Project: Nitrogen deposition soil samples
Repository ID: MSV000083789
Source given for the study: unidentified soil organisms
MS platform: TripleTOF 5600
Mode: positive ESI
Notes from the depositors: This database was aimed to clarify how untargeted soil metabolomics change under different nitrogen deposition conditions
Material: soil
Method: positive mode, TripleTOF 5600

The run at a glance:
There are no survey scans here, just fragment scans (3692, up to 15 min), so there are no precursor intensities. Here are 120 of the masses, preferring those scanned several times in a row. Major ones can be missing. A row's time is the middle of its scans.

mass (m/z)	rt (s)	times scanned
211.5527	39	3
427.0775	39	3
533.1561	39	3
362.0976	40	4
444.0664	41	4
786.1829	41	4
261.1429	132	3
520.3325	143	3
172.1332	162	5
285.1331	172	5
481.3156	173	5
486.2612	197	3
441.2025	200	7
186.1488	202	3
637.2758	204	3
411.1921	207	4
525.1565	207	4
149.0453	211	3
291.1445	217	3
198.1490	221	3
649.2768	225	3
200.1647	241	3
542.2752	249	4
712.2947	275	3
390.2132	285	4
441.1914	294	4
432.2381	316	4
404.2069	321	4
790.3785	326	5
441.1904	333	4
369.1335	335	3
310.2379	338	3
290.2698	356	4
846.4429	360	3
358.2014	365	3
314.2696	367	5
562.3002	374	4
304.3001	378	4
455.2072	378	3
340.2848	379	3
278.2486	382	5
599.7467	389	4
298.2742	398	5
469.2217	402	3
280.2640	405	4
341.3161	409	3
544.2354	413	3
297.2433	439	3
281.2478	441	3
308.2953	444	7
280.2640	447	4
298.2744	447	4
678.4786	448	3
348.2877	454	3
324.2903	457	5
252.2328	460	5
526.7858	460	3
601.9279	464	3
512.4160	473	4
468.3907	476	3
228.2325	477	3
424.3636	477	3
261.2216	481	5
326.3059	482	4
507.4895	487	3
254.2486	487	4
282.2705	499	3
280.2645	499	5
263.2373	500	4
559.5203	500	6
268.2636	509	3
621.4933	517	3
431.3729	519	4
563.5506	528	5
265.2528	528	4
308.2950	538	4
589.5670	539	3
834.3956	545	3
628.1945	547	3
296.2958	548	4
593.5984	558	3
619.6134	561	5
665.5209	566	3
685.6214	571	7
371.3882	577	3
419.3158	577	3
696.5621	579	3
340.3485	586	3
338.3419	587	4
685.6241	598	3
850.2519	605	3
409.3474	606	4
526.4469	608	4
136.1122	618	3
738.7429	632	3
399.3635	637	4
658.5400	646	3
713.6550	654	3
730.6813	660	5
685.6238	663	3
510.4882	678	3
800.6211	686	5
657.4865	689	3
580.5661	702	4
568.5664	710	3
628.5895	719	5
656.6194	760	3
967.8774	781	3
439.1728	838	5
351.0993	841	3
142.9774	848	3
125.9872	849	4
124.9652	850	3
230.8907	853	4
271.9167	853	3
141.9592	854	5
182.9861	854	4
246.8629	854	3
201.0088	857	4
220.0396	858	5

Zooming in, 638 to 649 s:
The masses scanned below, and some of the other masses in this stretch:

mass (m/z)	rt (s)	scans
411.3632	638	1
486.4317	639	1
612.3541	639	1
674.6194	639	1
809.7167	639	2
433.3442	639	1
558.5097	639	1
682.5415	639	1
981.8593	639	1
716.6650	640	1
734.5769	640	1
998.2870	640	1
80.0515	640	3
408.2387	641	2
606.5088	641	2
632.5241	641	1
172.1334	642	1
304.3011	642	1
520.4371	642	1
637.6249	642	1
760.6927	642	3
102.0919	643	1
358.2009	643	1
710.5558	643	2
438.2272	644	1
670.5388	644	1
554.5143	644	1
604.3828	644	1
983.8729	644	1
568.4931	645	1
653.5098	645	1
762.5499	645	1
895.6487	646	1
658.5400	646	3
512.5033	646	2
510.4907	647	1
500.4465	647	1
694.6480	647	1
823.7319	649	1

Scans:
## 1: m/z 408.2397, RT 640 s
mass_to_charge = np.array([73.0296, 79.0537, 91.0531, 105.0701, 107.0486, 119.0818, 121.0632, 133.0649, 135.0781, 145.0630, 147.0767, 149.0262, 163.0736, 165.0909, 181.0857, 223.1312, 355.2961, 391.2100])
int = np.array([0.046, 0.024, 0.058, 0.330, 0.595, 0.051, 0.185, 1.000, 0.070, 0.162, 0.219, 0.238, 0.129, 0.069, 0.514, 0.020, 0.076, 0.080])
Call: Composition C22H34NO6+; not identified further. (p = 0.99)

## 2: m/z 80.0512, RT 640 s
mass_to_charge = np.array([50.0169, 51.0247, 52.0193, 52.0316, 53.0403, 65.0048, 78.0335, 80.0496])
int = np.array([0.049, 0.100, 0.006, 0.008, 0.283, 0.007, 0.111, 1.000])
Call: Composition C5H6N+; not identified further. (p = 0.91) Likely class: Pyridines and derivatives.

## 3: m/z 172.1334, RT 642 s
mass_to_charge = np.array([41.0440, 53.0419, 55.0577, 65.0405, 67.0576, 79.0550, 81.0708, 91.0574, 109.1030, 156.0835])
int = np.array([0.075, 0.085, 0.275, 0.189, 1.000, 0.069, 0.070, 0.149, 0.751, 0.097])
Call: Small ions: 109.1030 C8H13+, 81.0708 C6H9+. Formula: undetermined. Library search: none.

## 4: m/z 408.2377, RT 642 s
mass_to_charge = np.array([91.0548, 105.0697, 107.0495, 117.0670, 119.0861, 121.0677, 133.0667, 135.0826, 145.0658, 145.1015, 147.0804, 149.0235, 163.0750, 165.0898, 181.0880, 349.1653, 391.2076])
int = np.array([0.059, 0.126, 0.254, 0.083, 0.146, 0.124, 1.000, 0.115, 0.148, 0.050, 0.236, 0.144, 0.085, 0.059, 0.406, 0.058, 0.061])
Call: C22H34NO6+; most likely C22H30O6 as [M+NH4]+. No structure assigned. (p = 0.99)

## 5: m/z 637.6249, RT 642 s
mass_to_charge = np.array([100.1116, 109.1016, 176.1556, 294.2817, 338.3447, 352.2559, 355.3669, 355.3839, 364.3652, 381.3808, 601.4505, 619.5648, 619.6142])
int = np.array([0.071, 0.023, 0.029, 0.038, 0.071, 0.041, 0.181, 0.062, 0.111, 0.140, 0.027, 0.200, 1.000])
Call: Precursor loses H2O to 619.6142. C40H81N2O3+; most likely C40H80N2O3 as [M+H]+. No structure assigned. (p = 0.97). Likely class: Fatty Acyls.
Structure candidates for C40H80N2O3 [M+H]+, most likely first:
CCCCCCCCCCCCCCCC(=O)NCCCCCCNC(=O)CCCCCCCCCCC(O)CCCCCC (in silico), p=6%
CCCCCCCCCCCCCCCC(=O)NCCCCCCNC(=O)CC(O)CCCCCCCCCCCCCCC (in silico), p=4%
something else, p=90%

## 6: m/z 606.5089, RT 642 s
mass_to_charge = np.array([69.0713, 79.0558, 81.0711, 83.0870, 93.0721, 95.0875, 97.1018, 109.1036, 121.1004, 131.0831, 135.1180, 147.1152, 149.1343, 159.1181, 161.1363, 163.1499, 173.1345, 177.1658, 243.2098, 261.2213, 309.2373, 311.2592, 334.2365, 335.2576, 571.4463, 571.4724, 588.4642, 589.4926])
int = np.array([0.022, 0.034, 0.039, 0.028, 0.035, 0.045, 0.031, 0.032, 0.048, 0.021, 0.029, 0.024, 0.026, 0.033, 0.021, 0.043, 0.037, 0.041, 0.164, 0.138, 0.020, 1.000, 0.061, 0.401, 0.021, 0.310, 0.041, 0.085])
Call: diacylglycerol; DG 16:1_18:3; C37H64O5; [M+NH4]+. Chain lengths come from the fragments; sn-positions and double-bond positions are open.

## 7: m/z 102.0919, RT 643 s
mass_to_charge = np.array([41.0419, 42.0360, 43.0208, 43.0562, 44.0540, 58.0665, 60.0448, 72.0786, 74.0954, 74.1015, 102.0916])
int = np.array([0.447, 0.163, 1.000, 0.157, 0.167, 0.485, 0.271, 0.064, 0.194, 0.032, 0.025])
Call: Precursor loses C3H6 to 60.0448. Composition C5H12NO+; not identified further. Much of the strong signal is not assigned to this ion.

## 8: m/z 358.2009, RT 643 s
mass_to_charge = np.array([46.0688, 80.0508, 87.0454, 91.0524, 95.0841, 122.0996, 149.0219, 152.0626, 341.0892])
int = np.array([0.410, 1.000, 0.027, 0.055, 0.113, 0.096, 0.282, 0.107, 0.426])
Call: Ion formula probably C21H28NO4+.

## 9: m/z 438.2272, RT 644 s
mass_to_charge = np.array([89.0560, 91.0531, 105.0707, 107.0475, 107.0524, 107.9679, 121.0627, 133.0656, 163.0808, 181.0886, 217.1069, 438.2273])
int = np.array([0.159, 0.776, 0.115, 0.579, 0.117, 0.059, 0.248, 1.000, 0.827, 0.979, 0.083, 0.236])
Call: Ion formula probably C26H32NO5+. (p = 0.85)

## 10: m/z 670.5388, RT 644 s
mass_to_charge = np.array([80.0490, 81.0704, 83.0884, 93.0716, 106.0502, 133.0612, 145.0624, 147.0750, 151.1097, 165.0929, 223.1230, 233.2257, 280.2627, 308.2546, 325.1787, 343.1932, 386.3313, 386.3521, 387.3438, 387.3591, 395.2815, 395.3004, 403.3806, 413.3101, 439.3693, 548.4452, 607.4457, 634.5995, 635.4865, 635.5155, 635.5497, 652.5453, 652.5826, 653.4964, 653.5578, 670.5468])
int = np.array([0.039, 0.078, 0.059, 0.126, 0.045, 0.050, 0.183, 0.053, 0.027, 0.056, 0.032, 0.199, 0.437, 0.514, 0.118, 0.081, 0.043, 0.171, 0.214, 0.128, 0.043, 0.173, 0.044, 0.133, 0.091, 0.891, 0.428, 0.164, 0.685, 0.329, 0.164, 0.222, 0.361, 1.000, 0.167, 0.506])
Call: Small ions: 93.0716 C7H9+, 81.0704 C6H9+. Formula: undetermined. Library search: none.

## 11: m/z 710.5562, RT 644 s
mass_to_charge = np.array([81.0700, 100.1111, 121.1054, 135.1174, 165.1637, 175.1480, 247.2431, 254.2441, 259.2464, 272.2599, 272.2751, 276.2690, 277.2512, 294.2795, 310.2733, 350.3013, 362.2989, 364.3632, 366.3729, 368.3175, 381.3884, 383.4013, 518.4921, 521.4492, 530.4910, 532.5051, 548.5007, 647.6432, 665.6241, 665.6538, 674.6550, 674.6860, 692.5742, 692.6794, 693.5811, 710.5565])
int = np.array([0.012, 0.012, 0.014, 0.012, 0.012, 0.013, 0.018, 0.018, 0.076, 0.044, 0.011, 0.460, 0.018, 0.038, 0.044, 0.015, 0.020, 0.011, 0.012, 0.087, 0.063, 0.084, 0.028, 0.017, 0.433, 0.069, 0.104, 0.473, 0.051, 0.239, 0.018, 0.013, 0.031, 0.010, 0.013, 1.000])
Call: Precursor loses C6H10O5 to 548.5007, C6H12O6 to 530.4910. Composition C41H76NO8+; not identified further. (p = 0.94) Likely class: Sphingolipids.

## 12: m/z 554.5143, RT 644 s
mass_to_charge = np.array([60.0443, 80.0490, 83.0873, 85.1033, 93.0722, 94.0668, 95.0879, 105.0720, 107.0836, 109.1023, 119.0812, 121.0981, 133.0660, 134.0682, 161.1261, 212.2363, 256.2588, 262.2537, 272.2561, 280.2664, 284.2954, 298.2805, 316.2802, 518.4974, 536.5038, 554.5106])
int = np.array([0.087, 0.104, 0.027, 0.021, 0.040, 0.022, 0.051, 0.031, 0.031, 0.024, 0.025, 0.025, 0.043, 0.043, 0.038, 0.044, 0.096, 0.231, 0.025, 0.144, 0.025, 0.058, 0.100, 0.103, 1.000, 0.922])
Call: C34H68NO4+; most likely C34H67NO4 as [M+H]+. No structure assigned. (p = 0.95)

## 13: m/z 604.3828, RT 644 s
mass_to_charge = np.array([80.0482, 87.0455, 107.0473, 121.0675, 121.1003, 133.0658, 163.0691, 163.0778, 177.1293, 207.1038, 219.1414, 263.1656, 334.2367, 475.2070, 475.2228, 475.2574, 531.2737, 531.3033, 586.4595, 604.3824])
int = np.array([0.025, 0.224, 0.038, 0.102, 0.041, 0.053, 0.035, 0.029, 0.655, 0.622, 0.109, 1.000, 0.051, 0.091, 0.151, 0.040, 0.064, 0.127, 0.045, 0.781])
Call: [M+NH4]+ of C34H50O8, probably Cc1cc(CCC(=O)OCCOCCOCCOC(=O)CCc2cc(C)c(O)c(C(C)(C)C)c2)cc(C(C)(C)C)c1O. (p = 0.82).
Structure candidates for C34H50O8 [M+NH4]+, most likely first:
Cc1cc(CCC(=O)OCCOCCOCCOC(=O)CCc2cc(C)c(O)c(C(C)(C)C)c2)cc(C(C)(C)C)c1O, p=82%
something else, p=18%

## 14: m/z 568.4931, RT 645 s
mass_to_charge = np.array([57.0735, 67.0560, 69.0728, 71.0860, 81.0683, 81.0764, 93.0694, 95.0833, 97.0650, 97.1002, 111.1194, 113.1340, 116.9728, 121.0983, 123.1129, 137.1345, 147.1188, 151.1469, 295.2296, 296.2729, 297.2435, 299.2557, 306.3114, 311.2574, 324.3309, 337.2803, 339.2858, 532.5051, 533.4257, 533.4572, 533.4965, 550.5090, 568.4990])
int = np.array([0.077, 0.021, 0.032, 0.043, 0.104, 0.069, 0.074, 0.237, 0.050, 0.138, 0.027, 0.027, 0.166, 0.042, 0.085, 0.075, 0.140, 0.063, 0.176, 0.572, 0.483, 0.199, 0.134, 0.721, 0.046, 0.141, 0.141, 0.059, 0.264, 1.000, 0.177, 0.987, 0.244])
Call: Level 3: DG 15:1_16:1 | C34H62O5 | [M+NH4]+. Double-bond positions are not determined.

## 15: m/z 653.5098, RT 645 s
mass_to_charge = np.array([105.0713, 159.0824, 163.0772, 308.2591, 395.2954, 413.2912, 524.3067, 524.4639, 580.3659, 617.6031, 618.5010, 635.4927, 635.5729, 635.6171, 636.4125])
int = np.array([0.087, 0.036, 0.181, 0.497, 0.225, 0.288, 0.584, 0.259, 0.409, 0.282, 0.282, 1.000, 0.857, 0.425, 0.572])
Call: Precursor loses C5H7NO3 to 524.4639. C37H69N2O7+; most likely C37H68N2O7 as [M+H]+. No structure assigned.

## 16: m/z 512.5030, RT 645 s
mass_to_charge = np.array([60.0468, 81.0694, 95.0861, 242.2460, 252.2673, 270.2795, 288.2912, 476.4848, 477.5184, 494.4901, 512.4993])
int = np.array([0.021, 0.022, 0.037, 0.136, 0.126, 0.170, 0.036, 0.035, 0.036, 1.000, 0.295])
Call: C32H66NO3+; most likely C32H65NO3 as [M+H]+. No structure assigned. (p = 1.00)

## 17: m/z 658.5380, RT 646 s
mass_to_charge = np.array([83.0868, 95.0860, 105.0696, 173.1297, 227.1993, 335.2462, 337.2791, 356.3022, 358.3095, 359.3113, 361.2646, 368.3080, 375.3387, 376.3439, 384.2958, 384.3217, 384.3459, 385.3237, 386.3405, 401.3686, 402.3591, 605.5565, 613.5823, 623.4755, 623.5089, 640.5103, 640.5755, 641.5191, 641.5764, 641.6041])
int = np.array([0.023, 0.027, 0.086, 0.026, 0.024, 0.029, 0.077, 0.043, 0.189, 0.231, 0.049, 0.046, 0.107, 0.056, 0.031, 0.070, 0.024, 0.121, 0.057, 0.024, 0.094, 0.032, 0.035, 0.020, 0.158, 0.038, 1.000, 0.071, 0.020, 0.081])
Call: Ion formula probably C41H72NO5+. A better scan would help confirm this. Much of the strong signal is not assigned to this ion.

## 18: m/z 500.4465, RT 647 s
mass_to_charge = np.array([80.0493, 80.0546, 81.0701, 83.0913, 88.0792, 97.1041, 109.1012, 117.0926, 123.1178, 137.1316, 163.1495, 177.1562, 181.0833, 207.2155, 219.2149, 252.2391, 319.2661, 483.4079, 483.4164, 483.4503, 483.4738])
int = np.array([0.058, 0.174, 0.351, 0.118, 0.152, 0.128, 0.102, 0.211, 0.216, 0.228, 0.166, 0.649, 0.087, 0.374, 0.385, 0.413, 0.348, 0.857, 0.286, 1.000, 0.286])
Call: Small ions: 163.1495 C12H19+, 123.1178 C9H15+, 117.0926 C6H13O2+, 81.0701 C6H9+. Formula: undetermined. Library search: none.

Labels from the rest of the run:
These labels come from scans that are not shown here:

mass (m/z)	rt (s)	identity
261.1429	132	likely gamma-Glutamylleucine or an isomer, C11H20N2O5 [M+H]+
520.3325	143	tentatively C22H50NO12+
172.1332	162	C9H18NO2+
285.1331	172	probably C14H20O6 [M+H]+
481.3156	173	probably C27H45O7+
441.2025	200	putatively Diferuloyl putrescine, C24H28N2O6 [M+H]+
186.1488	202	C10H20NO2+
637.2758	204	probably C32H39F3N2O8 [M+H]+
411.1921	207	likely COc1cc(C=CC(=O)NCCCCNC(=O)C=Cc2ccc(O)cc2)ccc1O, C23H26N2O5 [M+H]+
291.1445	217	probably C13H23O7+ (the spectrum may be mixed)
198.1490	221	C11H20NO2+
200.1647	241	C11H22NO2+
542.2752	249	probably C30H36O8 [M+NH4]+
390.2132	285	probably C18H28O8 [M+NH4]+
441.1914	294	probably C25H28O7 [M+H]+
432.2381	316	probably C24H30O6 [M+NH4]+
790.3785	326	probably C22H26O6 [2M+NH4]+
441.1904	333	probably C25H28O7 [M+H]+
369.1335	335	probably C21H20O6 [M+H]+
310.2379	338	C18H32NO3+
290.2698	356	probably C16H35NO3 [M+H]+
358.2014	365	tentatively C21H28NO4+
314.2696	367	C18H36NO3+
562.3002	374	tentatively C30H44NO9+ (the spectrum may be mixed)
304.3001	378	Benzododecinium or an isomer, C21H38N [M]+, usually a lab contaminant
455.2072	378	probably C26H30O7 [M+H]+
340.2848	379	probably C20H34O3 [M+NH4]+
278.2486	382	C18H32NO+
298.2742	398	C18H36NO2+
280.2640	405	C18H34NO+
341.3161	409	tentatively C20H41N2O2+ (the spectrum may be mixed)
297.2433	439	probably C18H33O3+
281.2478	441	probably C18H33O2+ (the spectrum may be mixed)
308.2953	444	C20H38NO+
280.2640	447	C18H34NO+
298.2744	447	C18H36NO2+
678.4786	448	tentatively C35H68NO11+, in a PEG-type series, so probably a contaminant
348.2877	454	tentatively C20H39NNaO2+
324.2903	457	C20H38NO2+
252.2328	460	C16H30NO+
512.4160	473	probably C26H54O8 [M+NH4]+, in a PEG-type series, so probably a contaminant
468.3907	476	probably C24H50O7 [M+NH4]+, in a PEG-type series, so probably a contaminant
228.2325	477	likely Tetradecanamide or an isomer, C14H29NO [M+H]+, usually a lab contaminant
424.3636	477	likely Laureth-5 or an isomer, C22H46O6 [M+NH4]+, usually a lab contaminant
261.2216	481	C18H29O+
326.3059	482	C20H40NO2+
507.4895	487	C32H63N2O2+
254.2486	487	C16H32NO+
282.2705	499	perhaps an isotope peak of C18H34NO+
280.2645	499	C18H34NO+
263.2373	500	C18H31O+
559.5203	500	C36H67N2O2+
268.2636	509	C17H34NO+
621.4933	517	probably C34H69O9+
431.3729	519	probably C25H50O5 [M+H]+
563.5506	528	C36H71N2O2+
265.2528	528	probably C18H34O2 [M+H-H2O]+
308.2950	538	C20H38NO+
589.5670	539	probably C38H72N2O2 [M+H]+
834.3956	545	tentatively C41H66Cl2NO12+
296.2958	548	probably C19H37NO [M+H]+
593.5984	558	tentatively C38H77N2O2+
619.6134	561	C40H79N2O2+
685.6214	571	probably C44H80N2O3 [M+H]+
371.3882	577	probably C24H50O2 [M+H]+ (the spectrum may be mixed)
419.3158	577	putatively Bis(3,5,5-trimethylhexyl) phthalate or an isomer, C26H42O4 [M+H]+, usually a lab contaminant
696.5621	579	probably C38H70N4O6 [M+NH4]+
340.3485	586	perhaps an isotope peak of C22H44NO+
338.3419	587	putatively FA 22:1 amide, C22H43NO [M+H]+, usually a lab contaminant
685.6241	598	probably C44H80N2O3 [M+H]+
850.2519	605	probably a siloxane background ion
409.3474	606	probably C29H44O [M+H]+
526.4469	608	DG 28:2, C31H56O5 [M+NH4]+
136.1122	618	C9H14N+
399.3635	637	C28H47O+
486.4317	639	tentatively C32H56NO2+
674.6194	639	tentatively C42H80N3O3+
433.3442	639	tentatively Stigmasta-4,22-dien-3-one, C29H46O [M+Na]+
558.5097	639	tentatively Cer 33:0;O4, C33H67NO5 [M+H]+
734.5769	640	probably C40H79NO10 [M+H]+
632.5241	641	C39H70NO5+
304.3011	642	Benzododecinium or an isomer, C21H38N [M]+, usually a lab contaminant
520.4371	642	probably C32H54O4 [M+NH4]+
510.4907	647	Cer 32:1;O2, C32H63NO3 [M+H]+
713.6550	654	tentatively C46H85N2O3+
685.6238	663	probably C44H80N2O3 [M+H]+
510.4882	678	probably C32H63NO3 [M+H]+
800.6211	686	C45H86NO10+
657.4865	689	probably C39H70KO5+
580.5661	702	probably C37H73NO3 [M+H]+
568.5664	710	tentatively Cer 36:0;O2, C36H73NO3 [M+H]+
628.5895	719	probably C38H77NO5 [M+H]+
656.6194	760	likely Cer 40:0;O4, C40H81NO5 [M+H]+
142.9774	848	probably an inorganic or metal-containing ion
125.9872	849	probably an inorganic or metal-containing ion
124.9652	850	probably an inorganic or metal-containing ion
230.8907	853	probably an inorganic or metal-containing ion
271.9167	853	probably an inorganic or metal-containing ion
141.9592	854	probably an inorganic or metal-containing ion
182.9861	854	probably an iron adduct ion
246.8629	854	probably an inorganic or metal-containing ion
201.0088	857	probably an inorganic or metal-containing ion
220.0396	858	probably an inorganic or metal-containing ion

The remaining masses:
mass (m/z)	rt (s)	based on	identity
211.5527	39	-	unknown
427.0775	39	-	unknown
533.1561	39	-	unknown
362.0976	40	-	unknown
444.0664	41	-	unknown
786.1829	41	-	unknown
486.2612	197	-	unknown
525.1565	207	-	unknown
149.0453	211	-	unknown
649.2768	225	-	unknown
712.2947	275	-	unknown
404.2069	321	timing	probably [M+NH4]+ of the molecule that gives 790.3785 (C22H26O6)
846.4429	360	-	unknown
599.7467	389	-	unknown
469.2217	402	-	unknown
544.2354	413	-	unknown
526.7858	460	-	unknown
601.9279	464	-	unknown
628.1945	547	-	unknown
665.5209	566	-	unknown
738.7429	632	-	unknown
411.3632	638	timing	probably [M+H]+ of the molecule that gives 433.3442 (tentatively Stigmasta-4,22-dien-3-one)
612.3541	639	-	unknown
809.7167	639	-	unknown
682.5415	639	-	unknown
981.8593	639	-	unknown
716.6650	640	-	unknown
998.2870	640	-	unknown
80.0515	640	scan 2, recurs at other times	C5H6N+ (perhaps background, or a peak's tail)
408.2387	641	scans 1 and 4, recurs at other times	probably C22H30O6 [M+NH4]+ (perhaps background, or a peak's tail)
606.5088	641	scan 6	DG 16:1_18:3, C37H64O5 [M+NH4]+
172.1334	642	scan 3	unknown
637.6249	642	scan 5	probably C40H80N2O3 [M+H]+
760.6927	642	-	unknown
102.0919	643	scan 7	probably C5H12NO+ (the spectrum may be mixed)
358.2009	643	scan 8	tentatively C21H28NO4+
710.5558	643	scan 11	C41H76NO8+
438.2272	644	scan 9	tentatively C26H32NO5+
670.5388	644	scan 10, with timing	probably [M+NH4]+ of the molecule that gives 653.5098 (C37H68N2O7)
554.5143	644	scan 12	probably C34H67NO4 [M+H]+
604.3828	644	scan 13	likely Cc1cc(CCC(=O)OCCOCCOCCOC(=O)CCc2cc(C)c(O)c(C(C)(C)C)c2)cc(C(C)(C)C)c1O, C34H50O8 [M+NH4]+, usually a lab contaminant
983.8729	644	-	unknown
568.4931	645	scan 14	DG 15:1_16:1, C34H62O5 [M+NH4]+
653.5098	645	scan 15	probably C37H68N2O7 [M+H]+
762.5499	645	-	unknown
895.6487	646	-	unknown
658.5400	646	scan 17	tentatively C41H72NO5+ (the spectrum may be mixed)
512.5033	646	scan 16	probably C32H65NO3 [M+H]+
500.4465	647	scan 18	unknown
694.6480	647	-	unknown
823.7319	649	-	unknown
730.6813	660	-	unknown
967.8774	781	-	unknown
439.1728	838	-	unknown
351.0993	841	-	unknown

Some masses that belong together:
- At 326 s, 2 masses probably come from one molecule, C22H26O6: 790.3785 [2M+NH4]+ and 404.2069 [M+NH4]+.
- At 639 s, 2 masses probably come from one molecule, tentatively Stigmasta-4,22-dien-3-one (C29H46O): 433.3442 [M+Na]+ and 411.3632 [M+H]+.
- At 645 s, 2 masses probably come from one molecule, C37H68N2O7: 653.5098 [M+H]+ and 670.5388 [M+NH4]+.